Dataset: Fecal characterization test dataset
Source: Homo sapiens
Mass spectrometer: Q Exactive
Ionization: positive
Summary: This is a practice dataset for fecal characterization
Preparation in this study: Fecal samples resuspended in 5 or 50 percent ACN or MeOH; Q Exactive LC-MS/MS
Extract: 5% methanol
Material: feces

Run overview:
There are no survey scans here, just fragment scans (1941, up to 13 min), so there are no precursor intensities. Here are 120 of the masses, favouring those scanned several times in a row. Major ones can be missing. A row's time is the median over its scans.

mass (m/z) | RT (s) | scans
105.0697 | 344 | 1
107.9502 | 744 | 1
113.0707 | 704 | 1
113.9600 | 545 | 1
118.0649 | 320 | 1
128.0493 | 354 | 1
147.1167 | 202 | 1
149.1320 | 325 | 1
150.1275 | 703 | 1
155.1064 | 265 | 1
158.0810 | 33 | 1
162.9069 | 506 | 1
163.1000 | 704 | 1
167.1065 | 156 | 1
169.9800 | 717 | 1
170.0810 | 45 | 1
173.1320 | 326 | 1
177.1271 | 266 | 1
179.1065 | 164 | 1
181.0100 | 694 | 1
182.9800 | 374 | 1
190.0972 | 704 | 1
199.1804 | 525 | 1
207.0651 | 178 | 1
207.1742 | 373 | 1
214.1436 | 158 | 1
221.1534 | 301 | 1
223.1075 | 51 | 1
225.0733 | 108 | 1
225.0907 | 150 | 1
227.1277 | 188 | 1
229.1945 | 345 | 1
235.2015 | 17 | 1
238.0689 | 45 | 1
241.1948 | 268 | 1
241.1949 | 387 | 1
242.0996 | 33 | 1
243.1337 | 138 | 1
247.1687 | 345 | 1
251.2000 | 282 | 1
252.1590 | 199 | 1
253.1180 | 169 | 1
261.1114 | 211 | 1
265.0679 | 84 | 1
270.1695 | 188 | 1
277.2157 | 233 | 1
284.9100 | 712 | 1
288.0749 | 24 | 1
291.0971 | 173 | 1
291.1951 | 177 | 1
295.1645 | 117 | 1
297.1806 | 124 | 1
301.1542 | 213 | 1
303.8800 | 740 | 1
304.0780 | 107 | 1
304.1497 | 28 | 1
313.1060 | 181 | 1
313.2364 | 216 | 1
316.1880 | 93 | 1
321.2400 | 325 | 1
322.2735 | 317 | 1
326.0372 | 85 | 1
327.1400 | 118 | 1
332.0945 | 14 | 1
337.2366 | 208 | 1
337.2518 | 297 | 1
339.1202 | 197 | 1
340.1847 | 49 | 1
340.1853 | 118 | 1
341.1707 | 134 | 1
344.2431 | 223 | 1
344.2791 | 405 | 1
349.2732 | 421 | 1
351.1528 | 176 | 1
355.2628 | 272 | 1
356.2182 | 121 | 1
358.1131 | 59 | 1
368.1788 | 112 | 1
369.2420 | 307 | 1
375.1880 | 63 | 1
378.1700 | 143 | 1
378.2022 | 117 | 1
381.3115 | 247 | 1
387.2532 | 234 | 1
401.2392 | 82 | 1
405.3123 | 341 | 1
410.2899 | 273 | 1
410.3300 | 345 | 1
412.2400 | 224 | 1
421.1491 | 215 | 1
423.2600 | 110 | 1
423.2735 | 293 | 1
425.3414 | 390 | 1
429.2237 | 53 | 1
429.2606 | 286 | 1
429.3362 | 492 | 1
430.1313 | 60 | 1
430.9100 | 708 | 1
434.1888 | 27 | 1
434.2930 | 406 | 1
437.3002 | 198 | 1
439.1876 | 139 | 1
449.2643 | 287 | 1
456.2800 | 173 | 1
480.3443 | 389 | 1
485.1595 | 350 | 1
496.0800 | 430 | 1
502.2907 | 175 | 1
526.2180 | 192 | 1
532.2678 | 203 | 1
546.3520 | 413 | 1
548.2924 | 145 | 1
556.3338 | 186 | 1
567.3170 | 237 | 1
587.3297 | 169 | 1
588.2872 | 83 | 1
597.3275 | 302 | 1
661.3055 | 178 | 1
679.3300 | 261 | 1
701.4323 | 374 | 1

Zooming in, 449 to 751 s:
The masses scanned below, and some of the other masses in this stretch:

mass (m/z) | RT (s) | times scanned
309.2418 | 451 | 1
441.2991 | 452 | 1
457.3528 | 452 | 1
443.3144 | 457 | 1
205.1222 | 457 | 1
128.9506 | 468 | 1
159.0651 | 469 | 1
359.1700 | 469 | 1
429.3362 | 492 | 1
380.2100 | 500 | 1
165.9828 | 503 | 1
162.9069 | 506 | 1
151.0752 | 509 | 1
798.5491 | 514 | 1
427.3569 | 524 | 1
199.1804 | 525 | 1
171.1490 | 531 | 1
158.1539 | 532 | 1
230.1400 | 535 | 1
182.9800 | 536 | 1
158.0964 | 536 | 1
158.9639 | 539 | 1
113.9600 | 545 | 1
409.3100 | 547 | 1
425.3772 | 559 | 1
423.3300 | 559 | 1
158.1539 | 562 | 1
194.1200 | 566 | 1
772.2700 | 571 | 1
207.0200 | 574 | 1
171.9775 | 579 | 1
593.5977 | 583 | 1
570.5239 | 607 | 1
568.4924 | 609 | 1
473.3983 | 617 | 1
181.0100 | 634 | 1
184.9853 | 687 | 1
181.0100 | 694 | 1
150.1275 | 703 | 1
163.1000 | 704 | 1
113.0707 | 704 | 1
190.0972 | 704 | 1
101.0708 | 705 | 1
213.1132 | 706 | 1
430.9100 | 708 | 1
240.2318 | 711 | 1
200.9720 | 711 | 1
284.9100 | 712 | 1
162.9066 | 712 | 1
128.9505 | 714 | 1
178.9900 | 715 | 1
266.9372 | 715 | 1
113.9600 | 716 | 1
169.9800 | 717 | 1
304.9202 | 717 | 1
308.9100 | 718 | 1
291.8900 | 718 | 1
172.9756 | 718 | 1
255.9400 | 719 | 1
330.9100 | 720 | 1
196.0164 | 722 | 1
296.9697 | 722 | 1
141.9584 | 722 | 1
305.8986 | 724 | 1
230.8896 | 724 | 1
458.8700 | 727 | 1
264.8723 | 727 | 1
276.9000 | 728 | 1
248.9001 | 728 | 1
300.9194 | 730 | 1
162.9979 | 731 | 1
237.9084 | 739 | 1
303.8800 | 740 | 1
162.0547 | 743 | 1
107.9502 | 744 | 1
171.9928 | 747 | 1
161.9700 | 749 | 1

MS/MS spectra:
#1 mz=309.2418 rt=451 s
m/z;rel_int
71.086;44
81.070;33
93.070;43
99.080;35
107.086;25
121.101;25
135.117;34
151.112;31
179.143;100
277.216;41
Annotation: A weak lead: FA 18:3;O methyl ester, C19H32O3, [M+H]+. (p = 0.64).
Peak formulas, by exact mass: m/z 71.086 C5H11+; m/z 81.070 C6H9+; m/z 93.070 C7H9+; m/z 99.080 C6H11O+; m/z 107.086 C8H11+; m/z 121.101 C9H13+ (C10H20O3 lost); m/z 135.117 C10H15+ (C9H18O3 lost); m/z 151.112 C10H15O+ (C9H18O2 lost); m/z 179.143 C12H19O+ (C7H14O2 lost); m/z 277.216 C18H29O2+ (CH4O lost)

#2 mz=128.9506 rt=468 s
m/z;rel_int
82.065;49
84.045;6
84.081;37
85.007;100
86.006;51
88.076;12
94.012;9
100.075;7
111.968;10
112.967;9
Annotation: Unassigned.

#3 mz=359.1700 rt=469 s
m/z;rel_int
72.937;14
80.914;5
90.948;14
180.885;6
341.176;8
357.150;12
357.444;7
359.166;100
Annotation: Reads as iron adduct ion (FeC17H35O2S+). This scan alone may not settle the call. (p = 0.75)

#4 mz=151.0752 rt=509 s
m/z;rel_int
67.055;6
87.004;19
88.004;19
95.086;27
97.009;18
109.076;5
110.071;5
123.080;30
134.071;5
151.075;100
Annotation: Composition C9H11O2+; not identified further.

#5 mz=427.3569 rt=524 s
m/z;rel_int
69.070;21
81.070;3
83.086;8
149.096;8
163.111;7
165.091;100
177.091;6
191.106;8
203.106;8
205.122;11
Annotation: Tentatively CC(C)=CCCC(C)=CCCC(C)CCCC1(C)CCc2c(C)c(O)c(C)c(C)c2O1 or a related isomer (C29H46O2, [M+H]+). (p = 0.52). Likely class: Prenol lipids.
Peak formulas, by exact mass: m/z 69.070 C5H9+; m/z 83.086 C6H11+; m/z 149.096 C10H13O+; m/z 163.111 C11H15O+; m/z 165.091 C10H13O2+; m/z 177.091 C11H13O2+; m/z 191.106 C12H15O2+; m/z 203.106 C13H15O2+; m/z 205.122 C13H17O2+
Structure candidates for C29H46O2 [M+H]+, most likely first: 0.30 CC(C)=CCCC(C)=CCCC(C)CCCC1(C)CCc2c(C)c(O)c(C)c(C)c2O1; 0.70 none of these

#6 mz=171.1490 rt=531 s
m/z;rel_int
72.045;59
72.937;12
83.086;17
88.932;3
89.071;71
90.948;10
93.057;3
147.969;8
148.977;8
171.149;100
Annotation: [M+H]+ of C9H18N2O; best candidate, uncertain: 3-Cyclohexyl-1,1-dimethylurea, CN(C)C(=O)NC1CCCCC1. (p = 0.59).
Peak formulas, by exact mass: m/z 72.045 C3H6NO+ (C6H13N lost); m/z 83.086 C6H11+ (C3H8N2O lost); m/z 89.071 C3H9N2O+ (C6H10 lost); m/z 171.149 precursor
Structure candidates for C9H18N2O [M+H]+, most likely first: 0.59 3-Cyclohexyl-1,1-dimethylurea, CN(C)C(=O)NC1CCCCC1; 0.41 none of these

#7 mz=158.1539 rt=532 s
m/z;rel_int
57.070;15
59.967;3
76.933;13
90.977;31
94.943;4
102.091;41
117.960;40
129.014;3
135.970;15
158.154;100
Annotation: C9H20NO+; most likely C9H19NO as [M+H]+. No structure assigned.

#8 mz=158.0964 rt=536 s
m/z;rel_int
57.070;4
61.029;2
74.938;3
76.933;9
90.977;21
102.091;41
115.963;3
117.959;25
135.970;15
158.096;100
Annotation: Reads as inorganic or metal-containing ion. This scan alone may not settle the call. (p = 0.78)

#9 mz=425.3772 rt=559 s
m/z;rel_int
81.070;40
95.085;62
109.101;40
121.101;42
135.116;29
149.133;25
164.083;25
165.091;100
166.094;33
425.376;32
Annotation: Composition C30H49O+; not identified further. (p = 1.00).
Peak formulas, by exact mass: m/z 81.070 C6H9+; m/z 95.085 C7H11+; m/z 109.101 C8H13+; m/z 121.101 C9H13+; m/z 135.116 C10H15+; m/z 149.133 C11H17+; m/z 425.376 precursor

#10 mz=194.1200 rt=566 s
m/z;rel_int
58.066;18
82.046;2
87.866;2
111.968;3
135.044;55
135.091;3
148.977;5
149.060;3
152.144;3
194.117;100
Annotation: C11H16NO2+; most likely C11H15NO2 as [M+H]+. No structure assigned. (p = 0.86).
Peak formulas, by exact mass: m/z 58.066 C3H8N+ (C8H8O2 lost); m/z 135.044 C8H7O2+ (C3H9N lost); m/z 149.060 C9H9O2+ (C2H7N lost); m/z 194.117 precursor
Structure candidates for C11H15NO2 [M+H]+, most likely first: 0.27 Butyl 4-aminobenzoate, CCCCOC(=O)c1ccc(N)cc1; 0.04 pentyl pyridine-4-carboxylate, CCCCCOC(=O)c1ccncc1; 0.69 none of these

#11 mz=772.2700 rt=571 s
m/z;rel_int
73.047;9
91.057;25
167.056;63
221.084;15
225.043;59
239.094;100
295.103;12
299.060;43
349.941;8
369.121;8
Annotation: Reads as siloxane background ion. (p = 0.95)

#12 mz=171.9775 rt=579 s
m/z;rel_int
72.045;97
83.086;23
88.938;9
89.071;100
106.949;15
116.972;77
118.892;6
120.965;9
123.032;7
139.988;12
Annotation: Unassigned.

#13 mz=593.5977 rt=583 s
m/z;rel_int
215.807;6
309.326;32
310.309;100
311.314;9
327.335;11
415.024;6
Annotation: Composition C38H77N2O2+; not identified further. This scan alone may not settle the call.

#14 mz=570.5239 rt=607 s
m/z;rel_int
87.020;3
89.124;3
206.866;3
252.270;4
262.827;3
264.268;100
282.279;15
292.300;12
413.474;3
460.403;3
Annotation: A weak lead: Cer 38:4;O2, C38H69NO3, [M+H-H2O]+. (p = 0.55).
Peak formulas, by exact mass: m/z 264.268 C18H34N+; m/z 282.279 C18H36NO+; m/z 292.300 C20H38N+

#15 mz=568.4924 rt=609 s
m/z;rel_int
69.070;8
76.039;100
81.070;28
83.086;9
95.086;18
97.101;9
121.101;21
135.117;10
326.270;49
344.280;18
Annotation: Tentatively CC(C)CCCCCCCCCCCC(=O)OC(CCCCCCCCCCCC(C)C)CC(=O)NCC(=O)O or a related isomer (C34H65NO5, [M+H]+). (p = 0.52). Likely class: Carboxylic acids and derivatives.
Peak formulas, by exact mass: m/z 69.070 C5H9+; m/z 76.039 C2H6NO2+; m/z 81.070 C6H9+; m/z 83.086 C6H11+; m/z 95.086 C7H11+; m/z 97.101 C7H13+; m/z 121.101 C9H13+; m/z 135.117 C10H15+; m/z 326.270 C19H36NO3+; m/z 344.280 C19H38NO4+

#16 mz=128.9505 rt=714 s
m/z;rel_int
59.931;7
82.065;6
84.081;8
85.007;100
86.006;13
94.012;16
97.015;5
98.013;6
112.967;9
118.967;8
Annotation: Reads as inorganic or metal-containing ion. This scan alone may not settle the call. (p = 0.78)

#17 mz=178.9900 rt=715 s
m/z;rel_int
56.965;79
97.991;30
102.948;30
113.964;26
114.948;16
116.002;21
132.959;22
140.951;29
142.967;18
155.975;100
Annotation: Reads as inorganic or metal-containing ion. (p = 0.80)

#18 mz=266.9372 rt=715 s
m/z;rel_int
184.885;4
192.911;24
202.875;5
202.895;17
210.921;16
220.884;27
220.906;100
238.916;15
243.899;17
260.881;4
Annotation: Reads as inorganic or metal-containing ion. (p = 0.80)

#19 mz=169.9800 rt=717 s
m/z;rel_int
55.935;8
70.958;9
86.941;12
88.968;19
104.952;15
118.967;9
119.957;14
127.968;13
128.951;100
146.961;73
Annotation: Reads as inorganic or metal-containing ion. (p = 0.80)

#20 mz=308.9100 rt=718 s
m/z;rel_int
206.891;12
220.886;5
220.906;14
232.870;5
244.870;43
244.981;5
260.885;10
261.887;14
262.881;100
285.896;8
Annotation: Reads as inorganic or metal-containing ion. (p = 0.80)

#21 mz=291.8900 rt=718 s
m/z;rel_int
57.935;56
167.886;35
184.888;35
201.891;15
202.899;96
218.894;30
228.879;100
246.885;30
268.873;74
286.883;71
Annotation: Reads as inorganic or metal-containing ion. (p = 0.80)

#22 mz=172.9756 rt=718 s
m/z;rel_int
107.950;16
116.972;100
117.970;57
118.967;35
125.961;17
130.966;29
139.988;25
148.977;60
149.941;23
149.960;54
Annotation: Reads as inorganic or metal-containing ion. (p = 0.80)

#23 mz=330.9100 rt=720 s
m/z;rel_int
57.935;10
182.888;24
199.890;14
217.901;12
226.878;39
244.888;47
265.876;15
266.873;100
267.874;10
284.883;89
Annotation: Reads as inorganic or metal-containing ion. (p = 0.80)

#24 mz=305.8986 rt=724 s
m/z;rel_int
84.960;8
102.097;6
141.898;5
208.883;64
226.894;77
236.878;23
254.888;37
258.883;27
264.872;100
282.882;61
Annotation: Reads as inorganic or metal-containing ion. (p = 0.80)

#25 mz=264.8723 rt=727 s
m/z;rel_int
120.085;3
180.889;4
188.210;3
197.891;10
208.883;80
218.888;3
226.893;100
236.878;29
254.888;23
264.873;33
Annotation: Reads as inorganic or metal-containing ion. (p = 0.80)

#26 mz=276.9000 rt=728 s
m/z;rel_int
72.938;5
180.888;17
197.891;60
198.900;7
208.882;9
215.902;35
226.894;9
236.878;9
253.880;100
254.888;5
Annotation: Reads as inorganic or metal-containing ion. (p = 0.80)

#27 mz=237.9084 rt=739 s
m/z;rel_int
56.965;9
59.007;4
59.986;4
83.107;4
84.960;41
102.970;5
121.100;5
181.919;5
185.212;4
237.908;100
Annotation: Reads as inorganic or metal-containing ion. (p = 0.80)

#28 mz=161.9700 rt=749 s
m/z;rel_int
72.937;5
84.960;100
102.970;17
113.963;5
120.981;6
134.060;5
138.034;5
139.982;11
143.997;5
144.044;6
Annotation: Reads as inorganic or metal-containing ion. (p = 0.80)

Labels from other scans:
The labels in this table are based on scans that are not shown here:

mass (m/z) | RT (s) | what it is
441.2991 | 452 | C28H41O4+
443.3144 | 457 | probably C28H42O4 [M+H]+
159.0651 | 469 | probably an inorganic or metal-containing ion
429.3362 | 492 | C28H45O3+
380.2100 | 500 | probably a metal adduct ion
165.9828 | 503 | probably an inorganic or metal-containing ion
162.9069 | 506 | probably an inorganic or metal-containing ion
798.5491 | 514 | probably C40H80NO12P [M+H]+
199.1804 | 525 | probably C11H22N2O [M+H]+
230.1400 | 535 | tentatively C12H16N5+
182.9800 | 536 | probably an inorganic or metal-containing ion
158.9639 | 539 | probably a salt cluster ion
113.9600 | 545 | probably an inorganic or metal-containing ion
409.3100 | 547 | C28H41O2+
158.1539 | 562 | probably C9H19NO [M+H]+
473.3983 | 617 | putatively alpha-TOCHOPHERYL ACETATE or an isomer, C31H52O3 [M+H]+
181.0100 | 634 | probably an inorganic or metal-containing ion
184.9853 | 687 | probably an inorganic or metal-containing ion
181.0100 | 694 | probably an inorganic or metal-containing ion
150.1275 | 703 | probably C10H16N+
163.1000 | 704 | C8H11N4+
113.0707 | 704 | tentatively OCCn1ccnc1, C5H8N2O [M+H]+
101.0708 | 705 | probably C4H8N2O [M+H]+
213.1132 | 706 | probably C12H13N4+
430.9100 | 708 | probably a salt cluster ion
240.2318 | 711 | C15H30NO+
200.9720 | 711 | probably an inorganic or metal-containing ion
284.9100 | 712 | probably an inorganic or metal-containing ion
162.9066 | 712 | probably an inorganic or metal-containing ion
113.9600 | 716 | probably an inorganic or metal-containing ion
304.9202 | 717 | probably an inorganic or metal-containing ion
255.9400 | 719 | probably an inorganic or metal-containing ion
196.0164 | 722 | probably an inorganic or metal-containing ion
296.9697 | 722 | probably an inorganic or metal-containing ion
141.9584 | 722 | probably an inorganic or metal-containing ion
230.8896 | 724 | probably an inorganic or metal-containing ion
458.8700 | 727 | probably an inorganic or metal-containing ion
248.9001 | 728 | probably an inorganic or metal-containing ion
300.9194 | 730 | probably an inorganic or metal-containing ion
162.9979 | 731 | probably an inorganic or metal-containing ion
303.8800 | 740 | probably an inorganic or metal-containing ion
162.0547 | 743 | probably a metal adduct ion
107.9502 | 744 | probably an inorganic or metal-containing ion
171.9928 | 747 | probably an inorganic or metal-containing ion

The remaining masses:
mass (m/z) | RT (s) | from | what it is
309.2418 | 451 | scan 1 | tentatively FA 18:3;O methyl ester, C19H32O3 [M+H]+
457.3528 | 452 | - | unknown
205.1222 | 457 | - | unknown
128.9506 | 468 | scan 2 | unknown
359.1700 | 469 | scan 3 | probably an iron adduct ion
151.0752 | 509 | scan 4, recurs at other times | probably C9H11O2+ (perhaps background, or a peak's tail)
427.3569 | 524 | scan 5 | tentatively CC(C)=CCCC(C)=CCCC(C)CCCC1(C)CCc2c(C)c(O)c(C)c(C)c2O1 or an isomer, C29H46O2 [M+H]+
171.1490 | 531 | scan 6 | tentatively 3-Cyclohexyl-1,1-dimethylurea, C9H18N2O [M+H]+
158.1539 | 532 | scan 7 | probably C9H19NO [M+H]+
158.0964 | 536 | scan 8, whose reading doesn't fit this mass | unknown
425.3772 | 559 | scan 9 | C30H49O+
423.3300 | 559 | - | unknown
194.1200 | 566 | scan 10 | probably C11H15NO2 [M+H]+
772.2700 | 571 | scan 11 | probably a siloxane background ion
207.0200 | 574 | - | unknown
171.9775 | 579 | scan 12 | unknown
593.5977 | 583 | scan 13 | probably C38H77N2O2+
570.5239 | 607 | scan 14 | tentatively Cer 38:4;O2, C38H69NO3 [M+H-H2O]+
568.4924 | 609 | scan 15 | tentatively CC(C)CCCCCCCCCCCC(=O)OC(CCCCCCCCCCCC(C)C)CC(=O)NCC(=O)O or an isomer, C34H65NO5 [M+H]+
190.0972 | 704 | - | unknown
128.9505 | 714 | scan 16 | probably an inorganic or metal-containing ion
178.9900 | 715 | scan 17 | probably an inorganic or metal-containing ion
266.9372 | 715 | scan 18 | probably an inorganic or metal-containing ion
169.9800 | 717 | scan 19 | probably an inorganic or metal-containing ion
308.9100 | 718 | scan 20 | probably an inorganic or metal-containing ion
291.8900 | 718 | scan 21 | probably an inorganic or metal-containing ion
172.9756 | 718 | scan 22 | probably an inorganic or metal-containing ion
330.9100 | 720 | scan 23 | probably an inorganic or metal-containing ion
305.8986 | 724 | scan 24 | probably an inorganic or metal-containing ion
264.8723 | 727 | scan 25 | probably an inorganic or metal-containing ion
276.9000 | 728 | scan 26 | probably an inorganic or metal-containing ion
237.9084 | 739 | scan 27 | probably an inorganic or metal-containing ion
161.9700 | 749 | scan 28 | probably an inorganic or metal-containing ion